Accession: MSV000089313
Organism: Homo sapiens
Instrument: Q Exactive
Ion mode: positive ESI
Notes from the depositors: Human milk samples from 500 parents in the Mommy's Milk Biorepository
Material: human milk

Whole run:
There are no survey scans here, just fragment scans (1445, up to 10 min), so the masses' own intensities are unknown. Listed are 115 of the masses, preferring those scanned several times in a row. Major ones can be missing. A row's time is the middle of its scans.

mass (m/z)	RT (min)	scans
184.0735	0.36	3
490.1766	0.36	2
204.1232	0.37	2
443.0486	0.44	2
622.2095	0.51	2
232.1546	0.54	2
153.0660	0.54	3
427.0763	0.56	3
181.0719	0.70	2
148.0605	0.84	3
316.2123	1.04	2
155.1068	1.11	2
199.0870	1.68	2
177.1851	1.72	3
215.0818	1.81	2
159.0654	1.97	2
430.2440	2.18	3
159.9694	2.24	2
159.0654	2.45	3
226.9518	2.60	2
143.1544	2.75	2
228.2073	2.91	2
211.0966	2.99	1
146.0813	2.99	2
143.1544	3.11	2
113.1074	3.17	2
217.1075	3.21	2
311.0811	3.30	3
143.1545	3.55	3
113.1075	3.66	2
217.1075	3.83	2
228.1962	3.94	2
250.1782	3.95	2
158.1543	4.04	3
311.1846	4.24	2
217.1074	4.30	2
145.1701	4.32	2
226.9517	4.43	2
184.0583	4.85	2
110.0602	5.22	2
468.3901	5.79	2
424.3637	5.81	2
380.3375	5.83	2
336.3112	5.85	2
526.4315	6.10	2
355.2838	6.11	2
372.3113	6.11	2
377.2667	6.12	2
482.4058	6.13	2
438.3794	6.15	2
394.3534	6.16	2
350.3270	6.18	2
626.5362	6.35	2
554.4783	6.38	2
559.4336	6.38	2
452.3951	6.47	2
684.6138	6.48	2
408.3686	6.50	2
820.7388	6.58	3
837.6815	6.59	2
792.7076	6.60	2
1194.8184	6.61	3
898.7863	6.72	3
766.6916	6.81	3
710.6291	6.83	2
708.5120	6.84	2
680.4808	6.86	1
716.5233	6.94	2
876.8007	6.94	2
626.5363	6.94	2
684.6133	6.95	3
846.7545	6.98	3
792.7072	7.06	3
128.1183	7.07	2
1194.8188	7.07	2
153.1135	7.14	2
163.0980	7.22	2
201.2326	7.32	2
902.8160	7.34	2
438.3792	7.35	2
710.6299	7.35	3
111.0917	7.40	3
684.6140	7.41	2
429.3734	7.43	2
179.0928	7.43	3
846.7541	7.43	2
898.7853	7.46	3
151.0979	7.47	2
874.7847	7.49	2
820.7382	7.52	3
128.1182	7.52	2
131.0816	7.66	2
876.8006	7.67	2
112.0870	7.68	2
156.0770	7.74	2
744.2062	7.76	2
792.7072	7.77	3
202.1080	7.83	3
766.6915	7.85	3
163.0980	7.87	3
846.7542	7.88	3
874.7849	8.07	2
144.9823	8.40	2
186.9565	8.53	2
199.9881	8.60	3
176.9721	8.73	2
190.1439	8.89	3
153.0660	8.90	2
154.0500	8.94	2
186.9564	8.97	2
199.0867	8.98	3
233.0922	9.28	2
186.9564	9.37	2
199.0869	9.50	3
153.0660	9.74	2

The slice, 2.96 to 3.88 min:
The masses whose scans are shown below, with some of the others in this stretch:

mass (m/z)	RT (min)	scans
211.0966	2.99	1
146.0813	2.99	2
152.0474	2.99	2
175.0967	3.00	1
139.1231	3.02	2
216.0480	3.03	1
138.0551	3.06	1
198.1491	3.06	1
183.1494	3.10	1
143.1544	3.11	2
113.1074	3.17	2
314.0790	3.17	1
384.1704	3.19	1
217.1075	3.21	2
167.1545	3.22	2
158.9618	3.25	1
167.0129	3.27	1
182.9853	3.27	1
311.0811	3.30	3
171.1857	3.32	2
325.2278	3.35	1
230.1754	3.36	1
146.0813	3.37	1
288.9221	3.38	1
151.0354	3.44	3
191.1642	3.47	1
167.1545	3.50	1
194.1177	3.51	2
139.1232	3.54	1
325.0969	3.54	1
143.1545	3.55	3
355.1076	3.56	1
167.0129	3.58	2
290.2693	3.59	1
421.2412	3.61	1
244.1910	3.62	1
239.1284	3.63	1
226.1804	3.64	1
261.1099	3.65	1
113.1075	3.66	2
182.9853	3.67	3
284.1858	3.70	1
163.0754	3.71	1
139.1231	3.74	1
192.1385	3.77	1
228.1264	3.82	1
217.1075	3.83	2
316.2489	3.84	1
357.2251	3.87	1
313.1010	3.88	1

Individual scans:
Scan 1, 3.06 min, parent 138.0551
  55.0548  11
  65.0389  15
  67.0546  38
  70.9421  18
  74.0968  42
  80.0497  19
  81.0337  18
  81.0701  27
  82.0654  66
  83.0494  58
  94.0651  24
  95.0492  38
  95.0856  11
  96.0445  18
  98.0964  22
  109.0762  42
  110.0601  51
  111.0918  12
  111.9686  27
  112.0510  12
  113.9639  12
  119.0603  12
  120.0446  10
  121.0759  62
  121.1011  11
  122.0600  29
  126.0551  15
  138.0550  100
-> Composition C7H8NO2+; not identified further.

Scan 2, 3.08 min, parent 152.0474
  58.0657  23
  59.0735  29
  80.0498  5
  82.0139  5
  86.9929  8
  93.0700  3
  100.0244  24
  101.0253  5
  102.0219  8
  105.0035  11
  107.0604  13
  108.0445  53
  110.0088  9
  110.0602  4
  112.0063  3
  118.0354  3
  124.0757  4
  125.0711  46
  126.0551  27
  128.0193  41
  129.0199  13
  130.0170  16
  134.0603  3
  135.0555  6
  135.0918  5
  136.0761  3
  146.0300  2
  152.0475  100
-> By mass alone: 108.0445 C6H6NO+, 80.0498 C5H6N+, 58.0657 C3H8N+. Formula: undetermined. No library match.

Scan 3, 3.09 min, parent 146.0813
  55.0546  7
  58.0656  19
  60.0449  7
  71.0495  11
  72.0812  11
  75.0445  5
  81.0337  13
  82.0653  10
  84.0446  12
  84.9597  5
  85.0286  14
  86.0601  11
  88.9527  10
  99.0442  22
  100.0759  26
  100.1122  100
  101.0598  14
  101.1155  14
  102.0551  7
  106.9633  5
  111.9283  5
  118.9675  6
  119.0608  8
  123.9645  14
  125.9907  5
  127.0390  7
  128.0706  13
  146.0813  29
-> Composition C6H12NO3+; not identified further.
Peaks: m/z 55.0546 C4H7+ (loss of C2H5NO3); m/z 58.0656 C3H8N+ (loss of C3H4O3); m/z 60.0449 C2H6NO+ (loss of C4H6O2); m/z 71.0495 C4H7O+ (loss of C2H5NO2); m/z 72.0812 C4H10N+ (loss of C2H2O3); m/z 75.0445 C3H7O2+ (loss of C3H5NO); m/z 81.0337 C5H5O+; m/z 82.0653 C5H8N+ (loss of CH2O2 + H2O); m/z 84.0446 C4H6NO+ (loss of C2H6O2); m/z 85.0286 C4H5O2+ (loss of C2H7NO); m/z 86.0601 C4H8NO+ (loss of C2H4O2); m/z 99.0442 C5H7O2+ (loss of CH5NO); m/z 100.0759 C5H10NO+ (loss of CH2O2); m/z 101.0598 C5H9O2+ (loss of CH3NO); m/z 102.0551 C4H8NO2+ (loss of C2H4O); m/z 128.0706 C6H10NO2+ (loss of H2O); m/z 146.0813 precursor
Candidates for C6H11NO3 [M+H]+, with the chance of each: 5-oxo-norleucine, CC(=O)CCC(N)C(=O)O (9%); 6-amino-2-oxohexanoic acid, NCCCCC(=O)C(=O)O (3%); none of these (88%)

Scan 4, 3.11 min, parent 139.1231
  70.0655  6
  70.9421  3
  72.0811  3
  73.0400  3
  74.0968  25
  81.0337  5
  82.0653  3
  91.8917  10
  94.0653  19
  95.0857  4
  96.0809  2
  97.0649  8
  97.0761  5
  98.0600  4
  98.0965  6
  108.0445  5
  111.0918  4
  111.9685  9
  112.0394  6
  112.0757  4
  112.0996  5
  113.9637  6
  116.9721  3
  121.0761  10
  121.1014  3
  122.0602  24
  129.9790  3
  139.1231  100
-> Best ion formula, uncertain: C8H15N2+.

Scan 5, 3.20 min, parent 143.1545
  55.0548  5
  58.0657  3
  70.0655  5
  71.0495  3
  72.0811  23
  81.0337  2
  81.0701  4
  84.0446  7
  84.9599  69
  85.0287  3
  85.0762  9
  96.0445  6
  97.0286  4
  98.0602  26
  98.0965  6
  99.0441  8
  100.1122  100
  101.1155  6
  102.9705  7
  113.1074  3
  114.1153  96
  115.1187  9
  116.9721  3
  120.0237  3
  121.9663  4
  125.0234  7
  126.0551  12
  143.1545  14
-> C8H19N2+; most likely C8H18N2 as [M+H]+. No structure assigned.
Peaks: m/z 55.0548 C4H7+ (loss of C4H12N2); m/z 70.0655 C4H8N+ (loss of C4H11N); m/z 72.0811 C4H10N+ (loss of C4H9N); m/z 85.0762 C4H9N2+ (loss of C4H10); m/z 98.0965 C6H12N+ (loss of C2H7N); m/z 100.1122 C6H14N+ (loss of C2H5N); m/z 143.1545 precursor

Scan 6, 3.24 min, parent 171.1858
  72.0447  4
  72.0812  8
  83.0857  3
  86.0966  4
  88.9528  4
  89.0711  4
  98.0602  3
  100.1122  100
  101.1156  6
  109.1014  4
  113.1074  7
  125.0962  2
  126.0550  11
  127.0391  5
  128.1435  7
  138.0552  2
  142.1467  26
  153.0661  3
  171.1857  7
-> C10H23N2+; most likely C10H22N2 as [M+H]+. No structure assigned.
Peaks: m/z 72.0812 C4H10N+ (loss of C6H13N); m/z 100.1122 C6H14N+ (loss of C4H9N); m/z 113.1074 C6H13N2+ (loss of C4H10); m/z 128.1435 C8H18N+ (loss of C2H5N); m/z 171.1857 precursor

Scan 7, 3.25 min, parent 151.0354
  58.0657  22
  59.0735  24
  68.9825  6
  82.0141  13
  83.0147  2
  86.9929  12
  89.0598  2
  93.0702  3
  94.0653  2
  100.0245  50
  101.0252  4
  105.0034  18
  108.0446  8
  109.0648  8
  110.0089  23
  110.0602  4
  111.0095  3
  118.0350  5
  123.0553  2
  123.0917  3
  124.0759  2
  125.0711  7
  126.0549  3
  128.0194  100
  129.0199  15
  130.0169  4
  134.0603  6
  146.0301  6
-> Likely magnesium adduct ion: MgC5H7N2O2+. A better scan would help confirm this.

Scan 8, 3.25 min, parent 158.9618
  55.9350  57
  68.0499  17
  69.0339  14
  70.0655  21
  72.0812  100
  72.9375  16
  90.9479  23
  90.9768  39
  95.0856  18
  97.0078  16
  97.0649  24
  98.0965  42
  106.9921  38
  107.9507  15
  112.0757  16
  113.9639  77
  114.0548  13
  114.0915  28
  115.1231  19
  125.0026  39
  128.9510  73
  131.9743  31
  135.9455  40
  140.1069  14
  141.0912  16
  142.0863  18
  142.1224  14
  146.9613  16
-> Likely salt cluster ion.

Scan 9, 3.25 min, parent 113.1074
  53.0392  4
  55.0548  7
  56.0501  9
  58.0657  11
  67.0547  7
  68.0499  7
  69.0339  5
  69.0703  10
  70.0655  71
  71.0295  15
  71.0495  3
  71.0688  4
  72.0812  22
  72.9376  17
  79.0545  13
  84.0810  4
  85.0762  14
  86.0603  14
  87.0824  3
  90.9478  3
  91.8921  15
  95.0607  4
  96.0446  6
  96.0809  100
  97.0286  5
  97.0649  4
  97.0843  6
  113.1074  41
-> C6H13N2+; most likely C6H12N2 as [M+H]+. No structure assigned.
Peaks: m/z 55.0548 C4H7+ (loss of C2H6N2); m/z 56.0501 C3H6N+ (loss of C3H7N); m/z 58.0657 C3H8N+ (loss of C3H5N); m/z 67.0547 C5H7+ (loss of CH6N2); m/z 68.0499 C4H6N+ (loss of C2H7N); m/z 69.0703 C5H9+ (loss of CH4N2); m/z 70.0655 C4H8N+ (loss of C2H5N); m/z 72.0812 C4H10N+ (loss of C2H3N); m/z 85.0762 C4H9N2+ (loss of C2H4); m/z 96.0809 C6H10N+ (loss of NH3); m/z 113.1074 precursor

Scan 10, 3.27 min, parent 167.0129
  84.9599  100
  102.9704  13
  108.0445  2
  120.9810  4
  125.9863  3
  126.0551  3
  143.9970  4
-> Likely inorganic or metal-containing ion.

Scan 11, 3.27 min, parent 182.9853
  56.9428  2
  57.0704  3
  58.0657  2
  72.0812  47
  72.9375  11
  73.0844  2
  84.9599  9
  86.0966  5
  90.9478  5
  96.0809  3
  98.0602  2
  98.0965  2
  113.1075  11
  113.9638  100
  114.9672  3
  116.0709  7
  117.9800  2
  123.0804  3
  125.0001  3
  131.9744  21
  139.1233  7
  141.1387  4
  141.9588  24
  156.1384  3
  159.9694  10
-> Likely iron adduct ion: FeC5H7N2O2+.

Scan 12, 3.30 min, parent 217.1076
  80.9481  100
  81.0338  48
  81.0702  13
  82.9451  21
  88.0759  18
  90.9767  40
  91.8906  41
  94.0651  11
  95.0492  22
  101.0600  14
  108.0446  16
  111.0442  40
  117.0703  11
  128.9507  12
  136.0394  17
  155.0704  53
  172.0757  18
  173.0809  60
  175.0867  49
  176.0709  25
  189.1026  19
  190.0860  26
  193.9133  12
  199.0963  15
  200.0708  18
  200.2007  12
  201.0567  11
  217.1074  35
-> Best ion formula, uncertain: C10H17O5+. A better scan would help confirm this. Much of the strong signal is not assigned to this ion.

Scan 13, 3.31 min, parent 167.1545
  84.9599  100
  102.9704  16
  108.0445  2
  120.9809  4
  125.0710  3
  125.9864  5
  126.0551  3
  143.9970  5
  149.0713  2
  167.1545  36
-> Best ion formula, uncertain: C10H19N2+. The call may need more than this one scan. Much of the strong signal is not assigned to this ion.

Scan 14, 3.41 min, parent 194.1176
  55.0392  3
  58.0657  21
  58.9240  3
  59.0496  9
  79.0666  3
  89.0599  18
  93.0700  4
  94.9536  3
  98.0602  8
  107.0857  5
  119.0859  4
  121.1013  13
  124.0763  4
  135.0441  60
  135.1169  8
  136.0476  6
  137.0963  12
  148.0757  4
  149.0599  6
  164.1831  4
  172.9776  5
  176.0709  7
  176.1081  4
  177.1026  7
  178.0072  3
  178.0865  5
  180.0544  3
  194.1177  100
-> C11H16NO2+; most likely C11H15NO2 as [M+H]+. No structure assigned. A better scan would help confirm this.
Peaks: m/z 58.0657 C3H8N+ (loss of C8H8O2); m/z 59.0496 C3H7O+ (loss of C8H9NO); m/z 93.0700 C7H9+ (loss of C4H7NO2); m/z 98.0602 C5H8NO+ (loss of C6H8O); m/z 107.0857 C8H11+ (loss of C3H5NO2); m/z 119.0859 C9H11+ (loss of C2H5NO2); m/z 121.1013 C9H13+ (loss of C2H3NO2); m/z 124.0763 C7H10NO+ (loss of C4H6O); m/z 135.0441 C8H7O2+ (loss of C3H9N); m/z 135.1169 C10H15+ (loss of CHNO2); m/z 137.0963 C9H13O+ (loss of C2H3NO); m/z 148.0757 C9H10NO+ (loss of C2H6O); m/z 149.0599 C9H9O2+ (loss of C2H7N); m/z 176.1081 C11H14NO+ (loss of H2O); m/z 178.0865 C10H12NO2+ (loss of CH4); m/z 194.1177 precursor
Candidates, with the chance of each: 3,4-Methylenedioxy-N-methylamphetamine (MDMA), CNC(C)Cc1ccc2c(c1)OCO2 as [M+H]+ (41%); 1,3-Benzodioxolylbutanamine, CCC(N)Cc1ccc2c(c1)OCO2 as [M+H]+ (12%); (3-carboxyphenyl)methyl-trimethylazanium, C[N+](C)(C)Cc1cccc(C(=O)O)c1 as [M]+ (10%); C[N+](C)(C)CC(=O)c1ccc(O)cc1 as [M]+ (in silico) (3%); none of these (34%)

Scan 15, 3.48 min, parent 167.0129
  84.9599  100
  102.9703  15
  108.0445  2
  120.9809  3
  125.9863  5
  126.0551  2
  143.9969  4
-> Likely inorganic or metal-containing ion.

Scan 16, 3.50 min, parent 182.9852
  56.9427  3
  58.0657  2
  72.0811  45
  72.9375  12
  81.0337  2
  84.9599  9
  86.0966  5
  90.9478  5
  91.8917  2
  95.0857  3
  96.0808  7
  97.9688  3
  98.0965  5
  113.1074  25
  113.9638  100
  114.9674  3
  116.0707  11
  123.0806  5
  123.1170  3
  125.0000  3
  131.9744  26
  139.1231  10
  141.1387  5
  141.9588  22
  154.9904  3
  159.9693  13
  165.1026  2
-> Likely inorganic or metal-containing ion.

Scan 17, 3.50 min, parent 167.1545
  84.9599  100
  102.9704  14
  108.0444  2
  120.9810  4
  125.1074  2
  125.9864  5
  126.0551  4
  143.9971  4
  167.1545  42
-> Best ion formula, uncertain: C10H19N2+. Another ion of the same compound would help confirm this. Much of the strong signal is not assigned to this ion.

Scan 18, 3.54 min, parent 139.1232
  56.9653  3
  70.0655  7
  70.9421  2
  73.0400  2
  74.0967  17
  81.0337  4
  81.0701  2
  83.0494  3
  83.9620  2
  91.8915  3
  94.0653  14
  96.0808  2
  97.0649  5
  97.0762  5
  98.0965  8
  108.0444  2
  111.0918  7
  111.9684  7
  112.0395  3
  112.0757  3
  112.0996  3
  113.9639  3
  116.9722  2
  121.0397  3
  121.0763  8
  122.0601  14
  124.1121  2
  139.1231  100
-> Best ion formula, uncertain: C8H15N2+.

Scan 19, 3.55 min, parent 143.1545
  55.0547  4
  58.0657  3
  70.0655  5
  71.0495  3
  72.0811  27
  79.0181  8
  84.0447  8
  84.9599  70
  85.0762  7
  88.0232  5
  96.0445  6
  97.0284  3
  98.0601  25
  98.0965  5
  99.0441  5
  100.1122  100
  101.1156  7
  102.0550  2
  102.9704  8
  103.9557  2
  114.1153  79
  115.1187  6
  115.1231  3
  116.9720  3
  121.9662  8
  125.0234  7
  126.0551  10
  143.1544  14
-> C8H19N2+; most likely C8H18N2 as [M+H]+. No structure assigned.
Peaks: m/z 70.0655 C4H8N+ (loss of C4H11N); m/z 72.0811 C4H10N+ (loss of C4H9N); m/z 85.0762 C4H9N2+ (loss of C4H10); m/z 98.0965 C6H12N+ (loss of C2H7N); m/z 100.1122 C6H14N+ (loss of C2H5N); m/z 143.1544 precursor

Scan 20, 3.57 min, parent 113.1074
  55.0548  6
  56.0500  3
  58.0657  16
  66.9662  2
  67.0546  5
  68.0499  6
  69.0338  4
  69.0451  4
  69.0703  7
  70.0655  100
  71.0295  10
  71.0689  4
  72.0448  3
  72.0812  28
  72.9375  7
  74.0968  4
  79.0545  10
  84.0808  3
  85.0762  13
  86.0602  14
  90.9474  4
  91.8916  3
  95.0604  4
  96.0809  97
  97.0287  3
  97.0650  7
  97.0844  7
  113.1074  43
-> C6H13N2+; most likely C6H12N2 as [M+H]+. No structure assigned.
Peaks: m/z 55.0548 C4H7+ (loss of C2H6N2); m/z 58.0657 C3H8N+ (loss of C3H5N); m/z 67.0546 C5H7+ (loss of CH6N2); m/z 68.0499 C4H6N+ (loss of C2H7N); m/z 69.0703 C5H9+ (loss of CH4N2); m/z 70.0655 C4H8N+ (loss of C2H5N); m/z 72.0812 C4H10N+ (loss of C2H3N); m/z 85.0762 C4H9N2+ (loss of C2H4); m/z 96.0809 C6H10N+ (loss of NH3); m/z 113.1074 precursor

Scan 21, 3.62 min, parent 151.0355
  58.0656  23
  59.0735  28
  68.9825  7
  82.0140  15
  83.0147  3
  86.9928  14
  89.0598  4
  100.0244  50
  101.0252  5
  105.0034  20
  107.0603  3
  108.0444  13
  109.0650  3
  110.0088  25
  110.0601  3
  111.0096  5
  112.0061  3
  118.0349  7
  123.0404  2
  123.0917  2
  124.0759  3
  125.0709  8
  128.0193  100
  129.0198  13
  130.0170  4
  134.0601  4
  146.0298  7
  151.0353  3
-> Likely magnesium adduct ion: MgC5H7N2O2+. A better scan would help confirm this.

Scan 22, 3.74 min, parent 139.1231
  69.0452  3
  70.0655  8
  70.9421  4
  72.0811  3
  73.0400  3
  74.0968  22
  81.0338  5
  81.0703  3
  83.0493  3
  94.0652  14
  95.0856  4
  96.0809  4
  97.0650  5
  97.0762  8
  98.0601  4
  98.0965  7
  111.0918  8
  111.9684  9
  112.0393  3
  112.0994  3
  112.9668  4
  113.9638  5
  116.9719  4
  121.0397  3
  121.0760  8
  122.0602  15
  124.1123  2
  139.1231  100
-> Best ion formula, uncertain: C8H15N2+.
Peaks: m/z 69.0452 C3H5N2+ (loss of C5H10); m/z 70.0655 C4H8N+ (loss of C4H7N); m/z 72.0811 C4H10N+ (loss of C4H5N); m/z 74.0968 C4H12N+ (loss of C4H3N); m/z 81.0703 C6H9+ (loss of C2H6N2); m/z 94.0652 C6H8N+ (loss of C2H7N); m/z 95.0856 C7H11+ (loss of CH4N2); m/z 96.0809 C6H10N+ (loss of C2H5N); m/z 97.0762 C5H9N2+ (loss of C3H6); m/z 98.0965 C6H12N+ (loss of C2H3N); m/z 111.0918 C6H11N2+ (loss of C2H4); m/z 139.1231 precursor

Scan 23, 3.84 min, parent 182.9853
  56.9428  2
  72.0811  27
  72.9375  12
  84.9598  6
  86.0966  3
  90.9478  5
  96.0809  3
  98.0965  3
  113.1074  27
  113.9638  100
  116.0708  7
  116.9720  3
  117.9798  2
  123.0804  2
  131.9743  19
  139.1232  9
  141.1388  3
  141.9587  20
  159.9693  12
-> Likely inorganic or metal-containing ion.

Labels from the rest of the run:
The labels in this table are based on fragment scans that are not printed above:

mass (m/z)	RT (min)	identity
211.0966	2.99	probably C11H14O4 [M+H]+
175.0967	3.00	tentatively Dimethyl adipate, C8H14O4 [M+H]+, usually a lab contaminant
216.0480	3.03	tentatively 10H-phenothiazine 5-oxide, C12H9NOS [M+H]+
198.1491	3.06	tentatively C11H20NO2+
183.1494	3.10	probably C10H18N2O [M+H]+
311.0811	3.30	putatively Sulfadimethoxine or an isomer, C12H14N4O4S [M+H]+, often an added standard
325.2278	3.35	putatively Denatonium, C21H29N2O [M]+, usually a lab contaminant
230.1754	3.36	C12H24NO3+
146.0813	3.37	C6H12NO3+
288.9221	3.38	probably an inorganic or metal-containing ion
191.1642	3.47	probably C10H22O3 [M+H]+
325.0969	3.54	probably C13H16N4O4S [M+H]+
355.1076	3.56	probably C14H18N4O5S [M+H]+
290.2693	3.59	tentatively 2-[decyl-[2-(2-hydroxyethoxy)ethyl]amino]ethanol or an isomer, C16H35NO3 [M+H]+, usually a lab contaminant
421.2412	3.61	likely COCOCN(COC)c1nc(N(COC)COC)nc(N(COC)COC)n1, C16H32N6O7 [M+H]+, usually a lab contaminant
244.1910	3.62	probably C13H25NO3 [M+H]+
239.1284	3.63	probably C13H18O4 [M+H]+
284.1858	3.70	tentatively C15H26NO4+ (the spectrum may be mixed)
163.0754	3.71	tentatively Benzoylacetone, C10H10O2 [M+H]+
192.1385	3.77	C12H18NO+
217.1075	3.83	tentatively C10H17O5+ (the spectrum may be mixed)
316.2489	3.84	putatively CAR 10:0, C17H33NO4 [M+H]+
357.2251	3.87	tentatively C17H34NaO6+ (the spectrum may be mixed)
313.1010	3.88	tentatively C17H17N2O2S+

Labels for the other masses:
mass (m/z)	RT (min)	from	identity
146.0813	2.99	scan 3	C6H12NO3+
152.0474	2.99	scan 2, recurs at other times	not assigned (perhaps background, or a peak's tail)
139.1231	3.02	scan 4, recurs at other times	tentatively C8H15N2+ (perhaps background, or a peak's tail)
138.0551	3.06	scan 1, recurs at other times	probably C7H8NO2+ (perhaps background, or a peak's tail)
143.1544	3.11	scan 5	probably C8H18N2 [M+H]+
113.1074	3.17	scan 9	probably C6H12N2 [M+H]+
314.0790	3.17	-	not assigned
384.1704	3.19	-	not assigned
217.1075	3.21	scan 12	tentatively C10H17O5+ (the spectrum may be mixed)
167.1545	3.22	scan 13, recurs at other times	tentatively C10H19N2+ (the spectrum may be mixed) (perhaps background, or a peak's tail)
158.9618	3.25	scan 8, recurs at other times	probably a salt cluster ion (perhaps background, or a peak's tail)
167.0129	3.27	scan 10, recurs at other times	probably an inorganic or metal-containing ion (perhaps background, or a peak's tail)
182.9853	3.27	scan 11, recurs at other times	probably an iron adduct ion (perhaps background, or a peak's tail)
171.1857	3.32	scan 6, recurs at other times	probably C10H22N2 [M+H]+ (perhaps background, or a peak's tail)
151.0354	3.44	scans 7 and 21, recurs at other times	probably a magnesium adduct ion (perhaps background, or a peak's tail)
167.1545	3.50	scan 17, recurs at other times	tentatively C10H19N2+ (the spectrum may be mixed) (perhaps background, or a peak's tail)
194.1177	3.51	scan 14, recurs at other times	probably C11H15NO2 [M+H]+ (perhaps background, or a peak's tail)
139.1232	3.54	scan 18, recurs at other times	tentatively C8H15N2+ (perhaps background, or a peak's tail)
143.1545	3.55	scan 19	probably C8H18N2 [M+H]+
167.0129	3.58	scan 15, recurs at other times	probably an inorganic or metal-containing ion (perhaps background, or a peak's tail)
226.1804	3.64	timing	probably [M+H-H2O]+ of the molecule that gives 244.1910 (C13H25NO3)
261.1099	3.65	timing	probably [M+Na]+ of the molecule that gives 239.1284 (C13H18O4)
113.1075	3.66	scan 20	probably C6H12N2 [M+H]+
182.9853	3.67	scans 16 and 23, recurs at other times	probably an inorganic or metal-containing ion (perhaps background, or a peak's tail)
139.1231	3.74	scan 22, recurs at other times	tentatively C8H15N2+ (perhaps background, or a peak's tail)
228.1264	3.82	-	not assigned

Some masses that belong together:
- At 3.62 min, 2 masses probably come from one molecule, C13H25NO3: 244.1910 [M+H]+ and 226.1804 [M+H-H2O]+.
- At 3.63 min, 2 masses probably come from one molecule, C13H18O4: 239.1284 [M+H]+ and 261.1099 [M+Na]+.